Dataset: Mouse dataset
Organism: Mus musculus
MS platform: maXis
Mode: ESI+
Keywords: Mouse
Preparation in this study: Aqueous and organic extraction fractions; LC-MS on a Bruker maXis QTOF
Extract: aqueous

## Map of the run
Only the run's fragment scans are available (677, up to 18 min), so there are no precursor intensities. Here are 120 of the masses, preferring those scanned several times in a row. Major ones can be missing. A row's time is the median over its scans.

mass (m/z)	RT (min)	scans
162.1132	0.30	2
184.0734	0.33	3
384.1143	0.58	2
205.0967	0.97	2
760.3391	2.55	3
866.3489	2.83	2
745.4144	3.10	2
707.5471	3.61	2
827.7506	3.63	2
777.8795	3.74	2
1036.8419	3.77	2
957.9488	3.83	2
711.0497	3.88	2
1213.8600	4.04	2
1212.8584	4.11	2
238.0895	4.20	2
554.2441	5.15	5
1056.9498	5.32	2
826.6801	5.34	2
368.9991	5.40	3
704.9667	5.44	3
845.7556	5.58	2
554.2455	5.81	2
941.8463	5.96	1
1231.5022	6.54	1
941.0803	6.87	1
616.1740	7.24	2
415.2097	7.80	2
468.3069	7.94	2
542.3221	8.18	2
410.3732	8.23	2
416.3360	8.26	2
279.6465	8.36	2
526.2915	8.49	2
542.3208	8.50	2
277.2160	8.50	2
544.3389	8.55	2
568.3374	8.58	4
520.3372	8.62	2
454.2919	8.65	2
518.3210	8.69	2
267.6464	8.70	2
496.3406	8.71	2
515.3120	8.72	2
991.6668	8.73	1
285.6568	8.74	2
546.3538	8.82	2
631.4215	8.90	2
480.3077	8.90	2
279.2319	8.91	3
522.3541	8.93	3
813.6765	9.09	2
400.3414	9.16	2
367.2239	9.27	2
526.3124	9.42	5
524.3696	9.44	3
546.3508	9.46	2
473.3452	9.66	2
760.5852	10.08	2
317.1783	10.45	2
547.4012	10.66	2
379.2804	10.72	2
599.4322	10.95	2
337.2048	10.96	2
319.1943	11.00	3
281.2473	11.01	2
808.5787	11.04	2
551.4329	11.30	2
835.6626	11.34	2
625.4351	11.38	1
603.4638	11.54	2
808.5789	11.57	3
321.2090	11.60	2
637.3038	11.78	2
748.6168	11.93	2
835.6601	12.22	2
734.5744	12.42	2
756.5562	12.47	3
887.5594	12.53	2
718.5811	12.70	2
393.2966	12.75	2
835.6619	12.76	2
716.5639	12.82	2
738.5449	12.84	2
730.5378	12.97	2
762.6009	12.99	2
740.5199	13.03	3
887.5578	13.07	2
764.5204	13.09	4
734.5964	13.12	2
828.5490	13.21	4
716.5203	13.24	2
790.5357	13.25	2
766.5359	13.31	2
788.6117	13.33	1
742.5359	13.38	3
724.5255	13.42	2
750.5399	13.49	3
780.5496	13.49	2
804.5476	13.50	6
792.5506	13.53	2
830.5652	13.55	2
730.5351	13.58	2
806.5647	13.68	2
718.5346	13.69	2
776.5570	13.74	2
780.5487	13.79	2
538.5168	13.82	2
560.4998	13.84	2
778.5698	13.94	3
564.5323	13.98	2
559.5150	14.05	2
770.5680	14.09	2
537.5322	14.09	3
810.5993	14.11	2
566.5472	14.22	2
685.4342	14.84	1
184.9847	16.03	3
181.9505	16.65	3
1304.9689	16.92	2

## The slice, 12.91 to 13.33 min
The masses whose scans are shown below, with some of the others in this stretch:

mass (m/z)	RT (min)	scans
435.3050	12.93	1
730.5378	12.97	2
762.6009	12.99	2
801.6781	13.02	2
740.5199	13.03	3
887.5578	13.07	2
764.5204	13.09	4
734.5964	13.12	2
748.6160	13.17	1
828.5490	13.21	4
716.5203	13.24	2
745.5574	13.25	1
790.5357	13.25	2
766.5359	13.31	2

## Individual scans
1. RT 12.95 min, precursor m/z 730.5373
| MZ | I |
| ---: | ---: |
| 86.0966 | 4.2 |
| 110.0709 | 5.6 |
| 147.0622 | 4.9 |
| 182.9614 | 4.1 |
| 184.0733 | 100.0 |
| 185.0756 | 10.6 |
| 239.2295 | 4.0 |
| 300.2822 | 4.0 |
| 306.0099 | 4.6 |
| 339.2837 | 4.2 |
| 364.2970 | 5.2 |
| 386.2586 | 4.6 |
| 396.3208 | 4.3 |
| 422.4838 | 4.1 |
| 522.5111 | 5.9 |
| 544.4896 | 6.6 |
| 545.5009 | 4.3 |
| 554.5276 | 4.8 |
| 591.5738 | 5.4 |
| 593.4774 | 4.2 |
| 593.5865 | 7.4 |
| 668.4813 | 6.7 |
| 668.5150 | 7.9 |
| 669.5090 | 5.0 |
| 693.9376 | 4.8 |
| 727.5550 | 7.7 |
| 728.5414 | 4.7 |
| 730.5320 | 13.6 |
Level 3: PC 32:2 | C40H76NO8P | [M+H]+.
Annotated peaks: 86.0966: C5H12N+; 184.0733: C5H15NO4P+; 396.3208: C20H47NO4P+; 545.5009: C33H70O3P+; 554.5276: C38H68NO+; 593.5865: C39H77O3+; 730.5320: C40H77NO8P+ (precursor)

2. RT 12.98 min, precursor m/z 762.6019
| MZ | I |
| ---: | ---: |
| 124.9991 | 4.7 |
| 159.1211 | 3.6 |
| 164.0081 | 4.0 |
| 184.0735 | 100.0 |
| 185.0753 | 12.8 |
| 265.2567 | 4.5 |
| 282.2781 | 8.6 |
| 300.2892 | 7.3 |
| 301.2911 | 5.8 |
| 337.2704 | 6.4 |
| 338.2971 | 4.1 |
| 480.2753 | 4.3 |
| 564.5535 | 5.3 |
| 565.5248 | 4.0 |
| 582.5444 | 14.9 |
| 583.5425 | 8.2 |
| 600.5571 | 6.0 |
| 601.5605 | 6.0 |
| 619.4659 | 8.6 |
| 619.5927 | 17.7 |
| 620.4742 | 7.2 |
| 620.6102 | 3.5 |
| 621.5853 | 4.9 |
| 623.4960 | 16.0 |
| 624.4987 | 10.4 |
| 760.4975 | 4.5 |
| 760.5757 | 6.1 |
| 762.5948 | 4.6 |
phosphatidylcholine; PC 34:0; C42H84NO8P; [M+H]+.
Annotated peaks: 124.9991: C2H6O4P+; 184.0735: C5H15NO4P+; 282.2781: C18H36NO+; 300.2892: C18H38NO2+; 337.2704: C21H37O3+; 582.5444: C36H72NO4+; 583.5425: C40H71O2+; 619.4659: C34H68O7P+; 623.4960: C34H72O7P+; 624.4987: C33H71NO7P+; 762.5948: C42H85NO8P+ (precursor)

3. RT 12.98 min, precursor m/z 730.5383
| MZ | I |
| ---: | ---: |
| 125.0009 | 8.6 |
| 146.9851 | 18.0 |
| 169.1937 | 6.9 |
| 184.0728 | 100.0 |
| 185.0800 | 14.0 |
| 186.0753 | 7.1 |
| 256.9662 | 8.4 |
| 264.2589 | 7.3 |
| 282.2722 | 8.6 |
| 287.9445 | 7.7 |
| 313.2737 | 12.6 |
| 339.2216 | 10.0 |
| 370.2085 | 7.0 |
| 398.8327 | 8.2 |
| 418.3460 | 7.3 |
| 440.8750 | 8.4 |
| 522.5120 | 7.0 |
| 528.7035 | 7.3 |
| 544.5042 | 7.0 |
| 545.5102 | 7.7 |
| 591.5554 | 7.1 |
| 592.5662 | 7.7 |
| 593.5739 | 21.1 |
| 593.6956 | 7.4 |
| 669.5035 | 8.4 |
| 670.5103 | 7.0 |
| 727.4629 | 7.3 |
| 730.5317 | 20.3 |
Ion C40H77NO8P+, likely [M+H]+ of C40H76NO8P; structure open. Class: Glycerophospholipids.
Annotated peaks: 169.1937: C12H25+; 184.0728: C5H15NO4P+; 185.0800: C9H13O4+; 313.2737: C19H37O3+; 418.3460: C23H49NO3P+; 545.5102: C33H69O5+; 592.5662: C38H74NO3+; 670.5103: C38H73NO6P+ loss of C2H4O2; 730.5317: C40H77NO8P+ (precursor)

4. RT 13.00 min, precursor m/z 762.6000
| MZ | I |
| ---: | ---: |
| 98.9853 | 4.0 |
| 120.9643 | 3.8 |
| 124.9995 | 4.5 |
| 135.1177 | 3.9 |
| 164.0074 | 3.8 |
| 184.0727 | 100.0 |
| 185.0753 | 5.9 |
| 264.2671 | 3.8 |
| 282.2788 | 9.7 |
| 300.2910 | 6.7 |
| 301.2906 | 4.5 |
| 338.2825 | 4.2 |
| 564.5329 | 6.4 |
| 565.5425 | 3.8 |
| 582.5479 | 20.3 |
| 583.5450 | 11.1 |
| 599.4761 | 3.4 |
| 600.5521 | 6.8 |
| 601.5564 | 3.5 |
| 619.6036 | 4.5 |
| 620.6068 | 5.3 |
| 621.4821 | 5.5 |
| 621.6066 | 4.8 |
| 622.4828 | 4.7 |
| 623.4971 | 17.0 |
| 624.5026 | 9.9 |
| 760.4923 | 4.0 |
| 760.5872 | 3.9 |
phosphatidylcholine; PC 34:0; C42H84NO8P; [M+H]+.
Annotated peaks: 124.9995: C2H6O4P+; 184.0727: C5H15NO4P+; 282.2788: C18H36NO+; 300.2910: C18H38NO2+; 564.5329: C36H70NO3+; 583.5450: C40H71O2+; 600.5521: C36H74NO5+; 619.6036: C41H79O3+; 621.4821: C34H70O7P+; 622.4828: C33H69NO7P+; 623.4971: C34H72O7P+

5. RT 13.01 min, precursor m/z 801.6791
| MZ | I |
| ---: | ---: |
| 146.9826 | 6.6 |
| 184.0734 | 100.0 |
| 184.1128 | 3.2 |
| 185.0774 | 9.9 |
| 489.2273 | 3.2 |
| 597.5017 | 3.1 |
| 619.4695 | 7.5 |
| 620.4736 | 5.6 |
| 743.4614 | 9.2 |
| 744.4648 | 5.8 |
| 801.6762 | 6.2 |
Likely the lipid SM 41:1;O2 (C46H93N2O6P, [M+H]+).
Annotated peaks: 146.9826: C4H4O4P+; 184.0734: C5H15NO4P+; 801.6762: C46H94N2O6P+ (precursor)

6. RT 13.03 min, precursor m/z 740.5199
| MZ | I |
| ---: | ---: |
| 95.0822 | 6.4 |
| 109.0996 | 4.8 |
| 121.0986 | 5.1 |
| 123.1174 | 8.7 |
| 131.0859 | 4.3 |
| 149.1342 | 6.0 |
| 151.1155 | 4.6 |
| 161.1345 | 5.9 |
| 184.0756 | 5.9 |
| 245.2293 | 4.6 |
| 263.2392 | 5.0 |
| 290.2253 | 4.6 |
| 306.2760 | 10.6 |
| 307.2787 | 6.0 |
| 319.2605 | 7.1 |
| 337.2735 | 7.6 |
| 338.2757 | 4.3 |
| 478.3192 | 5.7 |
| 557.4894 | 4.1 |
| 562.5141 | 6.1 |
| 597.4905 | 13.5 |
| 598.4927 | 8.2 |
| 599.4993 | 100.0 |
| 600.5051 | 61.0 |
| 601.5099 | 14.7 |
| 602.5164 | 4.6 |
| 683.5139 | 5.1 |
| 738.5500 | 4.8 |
Composition C41H75NO8P+; not identified further. Class: Glycerophospholipids.
Annotated peaks: 109.0996: C8H13+; 123.1174: C9H15+; 131.0859: C10H11+; 184.0756: C12H10NO+; 306.2760: C20H36NO+; 319.2605: C21H35O2+; 337.2735: C21H37O3+; 557.4894: C37H65O3+; 562.5141: C36H68NO3+; 598.4927: C35H69NO4P+; 599.4993: C39H67O4+; 600.5051: C35H71NO4P+

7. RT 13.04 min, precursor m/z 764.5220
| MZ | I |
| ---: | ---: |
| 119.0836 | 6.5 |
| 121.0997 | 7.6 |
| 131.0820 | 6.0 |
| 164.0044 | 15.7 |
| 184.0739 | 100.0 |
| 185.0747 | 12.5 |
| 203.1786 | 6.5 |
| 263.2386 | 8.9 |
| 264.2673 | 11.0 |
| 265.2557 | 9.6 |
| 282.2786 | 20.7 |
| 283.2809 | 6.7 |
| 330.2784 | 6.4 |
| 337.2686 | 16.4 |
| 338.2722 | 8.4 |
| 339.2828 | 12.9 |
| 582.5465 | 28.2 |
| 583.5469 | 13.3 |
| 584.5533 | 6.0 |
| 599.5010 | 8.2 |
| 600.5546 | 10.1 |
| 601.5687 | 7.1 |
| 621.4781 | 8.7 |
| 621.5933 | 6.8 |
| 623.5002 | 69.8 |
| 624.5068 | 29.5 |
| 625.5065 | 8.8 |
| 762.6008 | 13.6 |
Composition C43H75NO8P+; not identified further. Class: Glycerophospholipids.
Annotated peaks: 121.0997: C9H13+; 203.1786: C15H23+; 264.2673: C18H34N+; 282.2786: C18H36NO+; 330.2784: C22H36NO+; 599.5010: C39H67O4+; 623.5002: C41H67O4+

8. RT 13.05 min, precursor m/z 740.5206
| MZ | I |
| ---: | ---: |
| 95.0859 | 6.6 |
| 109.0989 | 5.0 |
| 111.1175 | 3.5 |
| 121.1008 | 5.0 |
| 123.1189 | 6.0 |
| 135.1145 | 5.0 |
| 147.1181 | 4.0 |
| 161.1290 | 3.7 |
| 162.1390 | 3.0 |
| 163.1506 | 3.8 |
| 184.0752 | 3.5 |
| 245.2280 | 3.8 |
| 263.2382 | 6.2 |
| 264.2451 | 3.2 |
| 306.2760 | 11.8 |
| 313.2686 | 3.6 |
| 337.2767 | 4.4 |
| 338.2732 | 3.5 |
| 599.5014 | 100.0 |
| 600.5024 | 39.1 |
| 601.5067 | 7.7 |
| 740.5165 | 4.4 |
Ion C41H75NO8P+, likely [M+H]+ of C41H74NO8P; structure open. Class: Glycerophospholipids.
Annotated peaks: 95.0859: C7H11+; 121.1008: C9H13+; 306.2760: C20H36NO+; 599.5014: C39H67O4+; 740.5165: C41H75NO8P+ (precursor)

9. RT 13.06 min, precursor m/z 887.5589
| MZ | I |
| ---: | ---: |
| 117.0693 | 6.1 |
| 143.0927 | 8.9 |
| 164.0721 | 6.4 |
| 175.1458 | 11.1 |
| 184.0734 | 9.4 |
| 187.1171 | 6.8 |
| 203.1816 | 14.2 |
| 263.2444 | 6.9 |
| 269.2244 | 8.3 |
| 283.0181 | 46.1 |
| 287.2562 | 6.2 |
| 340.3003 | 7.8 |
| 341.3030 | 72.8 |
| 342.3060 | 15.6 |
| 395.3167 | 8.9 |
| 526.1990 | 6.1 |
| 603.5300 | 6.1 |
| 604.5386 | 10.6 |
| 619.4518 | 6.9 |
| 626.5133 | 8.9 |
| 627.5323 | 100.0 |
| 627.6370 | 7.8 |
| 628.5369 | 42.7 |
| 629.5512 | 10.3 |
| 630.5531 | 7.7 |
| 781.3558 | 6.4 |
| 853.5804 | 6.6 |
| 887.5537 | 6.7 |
A weak lead: PI 38:4, C47H83O13P, [M+H]+. This scan alone may not settle the call.
Annotated peaks: 117.0693: C9H9+; 269.2244: C20H29+; 287.2562: C17H35O3+; 341.3030: C21H41O3+; 395.3167: C24H43O4+; 603.5300: C39H71O4+; 604.5386: C39H72O4+•; 619.4518: C37H63O7+; 627.5323: C41H71O4+; 629.5512: C41H73O4+; 887.5537: C47H84O13P+ (precursor)

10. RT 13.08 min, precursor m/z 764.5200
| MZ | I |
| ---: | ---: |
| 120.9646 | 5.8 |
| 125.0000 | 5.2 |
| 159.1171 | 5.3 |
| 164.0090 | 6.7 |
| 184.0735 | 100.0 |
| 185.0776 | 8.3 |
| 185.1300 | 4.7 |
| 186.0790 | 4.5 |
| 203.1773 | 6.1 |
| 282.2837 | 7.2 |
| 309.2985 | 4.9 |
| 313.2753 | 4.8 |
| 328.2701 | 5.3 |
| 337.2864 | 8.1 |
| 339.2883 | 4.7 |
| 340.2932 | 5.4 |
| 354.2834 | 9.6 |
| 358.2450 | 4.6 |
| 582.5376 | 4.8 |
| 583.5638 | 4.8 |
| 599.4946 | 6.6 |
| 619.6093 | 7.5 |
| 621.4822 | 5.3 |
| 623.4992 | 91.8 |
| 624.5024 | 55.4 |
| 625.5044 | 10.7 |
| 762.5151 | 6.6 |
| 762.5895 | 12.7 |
Composition C43H75NO8P+; not identified further. Class: Glycerophospholipids.
Annotated peaks: 125.0000: C2H6O4P+; 159.1171: C12H15+; 164.0090: C4H7NO4P+; 184.0735: C5H15NO4P+; 203.1773: C15H23+; 339.2883: C21H39O3+

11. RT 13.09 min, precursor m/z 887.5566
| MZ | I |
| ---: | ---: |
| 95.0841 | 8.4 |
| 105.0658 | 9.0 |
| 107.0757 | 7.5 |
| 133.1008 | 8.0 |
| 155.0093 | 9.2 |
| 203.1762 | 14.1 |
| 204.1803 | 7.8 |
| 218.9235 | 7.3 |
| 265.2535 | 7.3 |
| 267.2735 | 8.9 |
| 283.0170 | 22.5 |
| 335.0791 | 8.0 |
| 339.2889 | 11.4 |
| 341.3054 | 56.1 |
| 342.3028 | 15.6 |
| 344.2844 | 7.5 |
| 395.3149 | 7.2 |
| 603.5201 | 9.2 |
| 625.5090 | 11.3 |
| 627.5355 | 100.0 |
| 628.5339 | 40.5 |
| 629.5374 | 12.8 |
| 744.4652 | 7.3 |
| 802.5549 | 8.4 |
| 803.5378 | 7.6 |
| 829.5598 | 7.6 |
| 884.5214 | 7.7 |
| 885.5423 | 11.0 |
Likely the lipid PI 38:4 (C47H83O13P, [M+H]+).
Annotated peaks: 95.0841: C7H11+; 133.1008: C10H13+; 155.0093: C3H8O5P+; 265.2535: C18H33O+; 339.2889: C21H39O3+; 341.3054: C21H41O3+; 395.3149: C24H43O4+; 627.5355: C41H71O4+; 803.5378: C43H80O11P+ loss of C4H4O2

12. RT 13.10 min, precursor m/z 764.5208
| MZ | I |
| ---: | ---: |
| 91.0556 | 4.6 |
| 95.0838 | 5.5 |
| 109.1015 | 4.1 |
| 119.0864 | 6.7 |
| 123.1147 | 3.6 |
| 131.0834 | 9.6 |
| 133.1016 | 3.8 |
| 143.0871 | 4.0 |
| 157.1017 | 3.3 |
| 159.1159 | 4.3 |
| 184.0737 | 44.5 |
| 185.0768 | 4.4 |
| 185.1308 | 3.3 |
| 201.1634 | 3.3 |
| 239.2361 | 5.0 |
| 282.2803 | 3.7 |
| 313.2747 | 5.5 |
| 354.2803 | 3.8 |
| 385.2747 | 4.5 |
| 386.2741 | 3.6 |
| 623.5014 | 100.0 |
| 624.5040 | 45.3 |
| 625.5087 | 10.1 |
Composition C43H75NO8P+; not identified further. Class: Glycerophospholipids.
Annotated peaks: 109.1015: C8H13+; 159.1159: C12H15+; 239.2361: C16H31O+; 623.5014: C41H67O4+

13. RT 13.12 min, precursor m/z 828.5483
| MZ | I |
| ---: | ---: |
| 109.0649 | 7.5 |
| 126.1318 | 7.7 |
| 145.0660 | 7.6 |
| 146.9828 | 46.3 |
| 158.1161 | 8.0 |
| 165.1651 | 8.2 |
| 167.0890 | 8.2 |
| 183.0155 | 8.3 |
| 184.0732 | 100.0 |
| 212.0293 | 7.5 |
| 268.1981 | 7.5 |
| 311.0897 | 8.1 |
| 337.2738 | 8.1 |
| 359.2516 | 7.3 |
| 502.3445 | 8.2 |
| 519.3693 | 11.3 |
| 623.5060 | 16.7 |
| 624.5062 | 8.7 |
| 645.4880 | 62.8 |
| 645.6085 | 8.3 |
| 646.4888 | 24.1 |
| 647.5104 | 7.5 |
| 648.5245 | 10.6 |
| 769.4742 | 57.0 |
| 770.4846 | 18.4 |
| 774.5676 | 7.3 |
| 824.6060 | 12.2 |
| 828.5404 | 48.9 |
Best ion formula, uncertain: C46H80NNaO8P+. Class: Glycerophospholipids.
Annotated peaks: 109.0649: C7H9O+; 146.9828: C4H4O4P+; 158.1161: C8H16NO2+; 212.0293: C3H12NNaO6P+; 337.2738: C21H37O3+; 502.3445: C30H49NO3P+; 769.4742: C43H71NaO8P+ loss of C3H9N; 770.4846: C43H72NaO8P+•; 828.5404: C46H80NNaO8P+ (precursor)

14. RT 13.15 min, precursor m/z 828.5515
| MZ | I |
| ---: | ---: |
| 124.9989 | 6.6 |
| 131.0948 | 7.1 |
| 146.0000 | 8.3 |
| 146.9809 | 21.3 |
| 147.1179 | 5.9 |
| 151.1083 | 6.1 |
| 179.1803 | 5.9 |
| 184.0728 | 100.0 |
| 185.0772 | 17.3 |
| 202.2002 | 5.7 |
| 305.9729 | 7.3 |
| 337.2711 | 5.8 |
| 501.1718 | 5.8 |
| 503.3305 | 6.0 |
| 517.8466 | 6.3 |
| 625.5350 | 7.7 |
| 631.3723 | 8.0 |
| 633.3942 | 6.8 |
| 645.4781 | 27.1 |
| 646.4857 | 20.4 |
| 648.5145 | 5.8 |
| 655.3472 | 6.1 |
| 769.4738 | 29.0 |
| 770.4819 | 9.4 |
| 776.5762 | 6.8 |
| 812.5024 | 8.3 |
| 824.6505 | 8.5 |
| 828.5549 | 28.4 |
Likely the lipid PC 40:9 (C48H78NO8P, [M+H]+).
Annotated peaks: 124.9989: C2H6O4P+; 146.0000: C4H5NO3P+; 184.0728: C5H15NO4P+; 337.2711: C21H37O3+; 631.3723: C36H56O7P+; 633.3942: C36H58O7P+; 769.4738: C45H70O8P+ loss of C3H9N; 828.5549: C48H79NO8P+ (precursor)

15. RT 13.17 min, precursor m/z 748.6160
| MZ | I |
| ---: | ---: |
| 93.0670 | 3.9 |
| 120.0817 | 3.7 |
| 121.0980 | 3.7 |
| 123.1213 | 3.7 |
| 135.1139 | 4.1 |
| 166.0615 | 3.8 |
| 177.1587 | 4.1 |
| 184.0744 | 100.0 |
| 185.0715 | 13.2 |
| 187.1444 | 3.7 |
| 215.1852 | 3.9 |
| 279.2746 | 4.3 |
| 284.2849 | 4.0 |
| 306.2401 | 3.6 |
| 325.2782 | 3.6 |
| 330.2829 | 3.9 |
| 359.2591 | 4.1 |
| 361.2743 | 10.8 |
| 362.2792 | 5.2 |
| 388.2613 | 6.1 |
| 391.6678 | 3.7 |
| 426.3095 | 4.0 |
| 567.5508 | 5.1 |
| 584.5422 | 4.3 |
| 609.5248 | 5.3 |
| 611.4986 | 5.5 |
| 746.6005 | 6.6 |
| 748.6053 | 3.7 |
[M+H]+ of PC O-34:0, C42H86NO7P (rule-based lipid annotation).
Annotated peaks: 361.2743: C23H37O3+; 567.5508: C40H71O+; 611.4986: C33H72O7P+

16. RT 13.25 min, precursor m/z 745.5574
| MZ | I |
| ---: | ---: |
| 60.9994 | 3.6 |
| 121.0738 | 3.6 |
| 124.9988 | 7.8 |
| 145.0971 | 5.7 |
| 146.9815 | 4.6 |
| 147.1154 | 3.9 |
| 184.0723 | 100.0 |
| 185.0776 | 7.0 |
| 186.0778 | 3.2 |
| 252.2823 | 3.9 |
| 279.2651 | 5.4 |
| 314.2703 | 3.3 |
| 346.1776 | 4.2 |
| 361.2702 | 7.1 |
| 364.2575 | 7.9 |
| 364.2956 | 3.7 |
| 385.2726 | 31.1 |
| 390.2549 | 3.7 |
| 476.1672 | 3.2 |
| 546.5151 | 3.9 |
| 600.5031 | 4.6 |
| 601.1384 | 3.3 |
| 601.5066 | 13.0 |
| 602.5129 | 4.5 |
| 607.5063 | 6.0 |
Best ion formula, uncertain: C41H79NO8P+.

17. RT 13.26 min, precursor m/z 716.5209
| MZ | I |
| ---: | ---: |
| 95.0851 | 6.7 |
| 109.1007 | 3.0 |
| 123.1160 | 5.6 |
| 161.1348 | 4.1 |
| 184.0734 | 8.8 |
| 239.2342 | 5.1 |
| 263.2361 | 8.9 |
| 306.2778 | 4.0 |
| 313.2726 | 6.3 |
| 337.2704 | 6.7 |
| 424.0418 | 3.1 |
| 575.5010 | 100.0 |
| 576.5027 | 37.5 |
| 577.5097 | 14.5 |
Composition C39H75NO8P+; not identified further. Class: Glycerophospholipids.
Annotated peaks: 95.0851: C7H11+; 123.1160: C9H15+; 184.0734: C5H15NO4P+; 263.2361: C18H31O+; 313.2726: C19H37O3+; 337.2704: C21H37O3+; 575.5010: C37H67O4+

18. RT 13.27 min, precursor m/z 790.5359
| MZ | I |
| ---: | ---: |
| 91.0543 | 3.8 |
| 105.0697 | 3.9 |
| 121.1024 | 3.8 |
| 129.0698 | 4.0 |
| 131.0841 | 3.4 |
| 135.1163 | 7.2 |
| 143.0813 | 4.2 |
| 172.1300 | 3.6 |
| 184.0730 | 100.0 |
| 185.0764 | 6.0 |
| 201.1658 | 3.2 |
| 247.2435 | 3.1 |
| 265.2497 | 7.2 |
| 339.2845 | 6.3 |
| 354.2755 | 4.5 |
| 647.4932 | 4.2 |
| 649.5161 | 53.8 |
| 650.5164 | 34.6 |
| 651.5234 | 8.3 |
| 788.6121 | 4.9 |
Composition C45H77NO8P+; not identified further. Class: Glycerophospholipids.
Annotated peaks: 129.0698: C10H9+; 135.1163: C10H15+; 184.0730: C5H15NO4P+; 265.2497: C18H33O+; 649.5161: C43H69O4+

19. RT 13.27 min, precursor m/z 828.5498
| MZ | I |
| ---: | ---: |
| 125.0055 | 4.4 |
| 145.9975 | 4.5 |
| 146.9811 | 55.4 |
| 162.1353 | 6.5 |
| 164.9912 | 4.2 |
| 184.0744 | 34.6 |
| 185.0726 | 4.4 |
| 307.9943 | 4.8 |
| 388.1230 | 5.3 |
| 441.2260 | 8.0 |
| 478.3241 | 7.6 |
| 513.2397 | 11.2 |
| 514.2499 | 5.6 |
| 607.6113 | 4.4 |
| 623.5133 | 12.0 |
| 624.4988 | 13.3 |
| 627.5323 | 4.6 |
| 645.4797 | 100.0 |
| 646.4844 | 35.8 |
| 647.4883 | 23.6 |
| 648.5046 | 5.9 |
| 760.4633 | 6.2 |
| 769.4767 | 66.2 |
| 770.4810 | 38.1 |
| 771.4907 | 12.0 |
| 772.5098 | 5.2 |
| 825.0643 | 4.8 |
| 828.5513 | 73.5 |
Composition C46H80NNaO8P+; not identified further. Class: Glycerophospholipids.
Annotated peaks: 145.9975: C2H6NNaO3P+; 146.9811: C2H5NaO4P+; 164.9912: C2H7NaO5P+; 513.2397: C27H39NaO6P+; 514.2499: C23H42NNaO8P+; 769.4767: C43H71NaO8P+ loss of C3H9N; 770.4810: C43H72NaO8P+•; 771.4907: C43H73NaO8P+ loss of C3H7N; 828.5513: C46H80NNaO8P+ (precursor)

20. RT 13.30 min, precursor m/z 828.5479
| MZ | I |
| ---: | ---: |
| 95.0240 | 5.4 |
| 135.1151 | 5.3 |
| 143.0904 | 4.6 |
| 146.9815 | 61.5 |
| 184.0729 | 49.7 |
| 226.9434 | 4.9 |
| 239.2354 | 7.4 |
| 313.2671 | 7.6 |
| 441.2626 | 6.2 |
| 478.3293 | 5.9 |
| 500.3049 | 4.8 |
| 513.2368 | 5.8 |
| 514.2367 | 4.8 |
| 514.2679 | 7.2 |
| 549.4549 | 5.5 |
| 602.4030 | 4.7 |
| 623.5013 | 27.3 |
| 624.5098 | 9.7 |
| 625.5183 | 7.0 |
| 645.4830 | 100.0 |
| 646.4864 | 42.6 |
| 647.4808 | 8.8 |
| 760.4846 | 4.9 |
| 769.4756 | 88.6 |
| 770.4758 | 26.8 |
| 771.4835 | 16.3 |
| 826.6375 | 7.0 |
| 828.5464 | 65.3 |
Composition C46H80NNaO8P+; not identified further. Class: Glycerophospholipids.
Annotated peaks: 146.9815: C2H5NaO4P+; 239.2354: C16H31O+; 513.2368: C27H39NaO6P+; 514.2679: C27H42NNaO5P+; 760.4846: C41H72NNaO8P+ loss of C5H8; 769.4756: C43H71NaO8P+ loss of C3H9N; 770.4758: C42H70NNaO8P+ loss of C4H10; 771.4835: C42H71NNaO8P+•; 828.5464: C46H80NNaO8P+ (precursor)

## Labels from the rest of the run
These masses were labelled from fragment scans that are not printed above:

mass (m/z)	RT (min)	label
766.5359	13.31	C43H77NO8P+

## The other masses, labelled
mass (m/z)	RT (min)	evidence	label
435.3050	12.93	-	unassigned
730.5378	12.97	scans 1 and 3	PC 32:2, C40H76NO8P [M+H]+
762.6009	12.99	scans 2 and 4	PC 34:0, C42H84NO8P [M+H]+
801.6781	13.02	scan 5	likely SM 41:1;O2, C46H93N2O6P [M+H]+
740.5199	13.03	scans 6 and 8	probably C41H74NO8P [M+H]+
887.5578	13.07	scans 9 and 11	likely PI 38:4, C47H83O13P [M+H]+
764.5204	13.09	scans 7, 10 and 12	C43H75NO8P+
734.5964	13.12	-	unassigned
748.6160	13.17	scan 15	PC O-34:0, C42H86NO7P [M+H]+
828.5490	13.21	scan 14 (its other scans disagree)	likely PC 40:9, C48H78NO8P [M+H]+
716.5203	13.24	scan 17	C39H75NO8P+
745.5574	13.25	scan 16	perhaps an isotope peak of C41H79NO8P+
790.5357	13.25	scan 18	C45H77NO8P+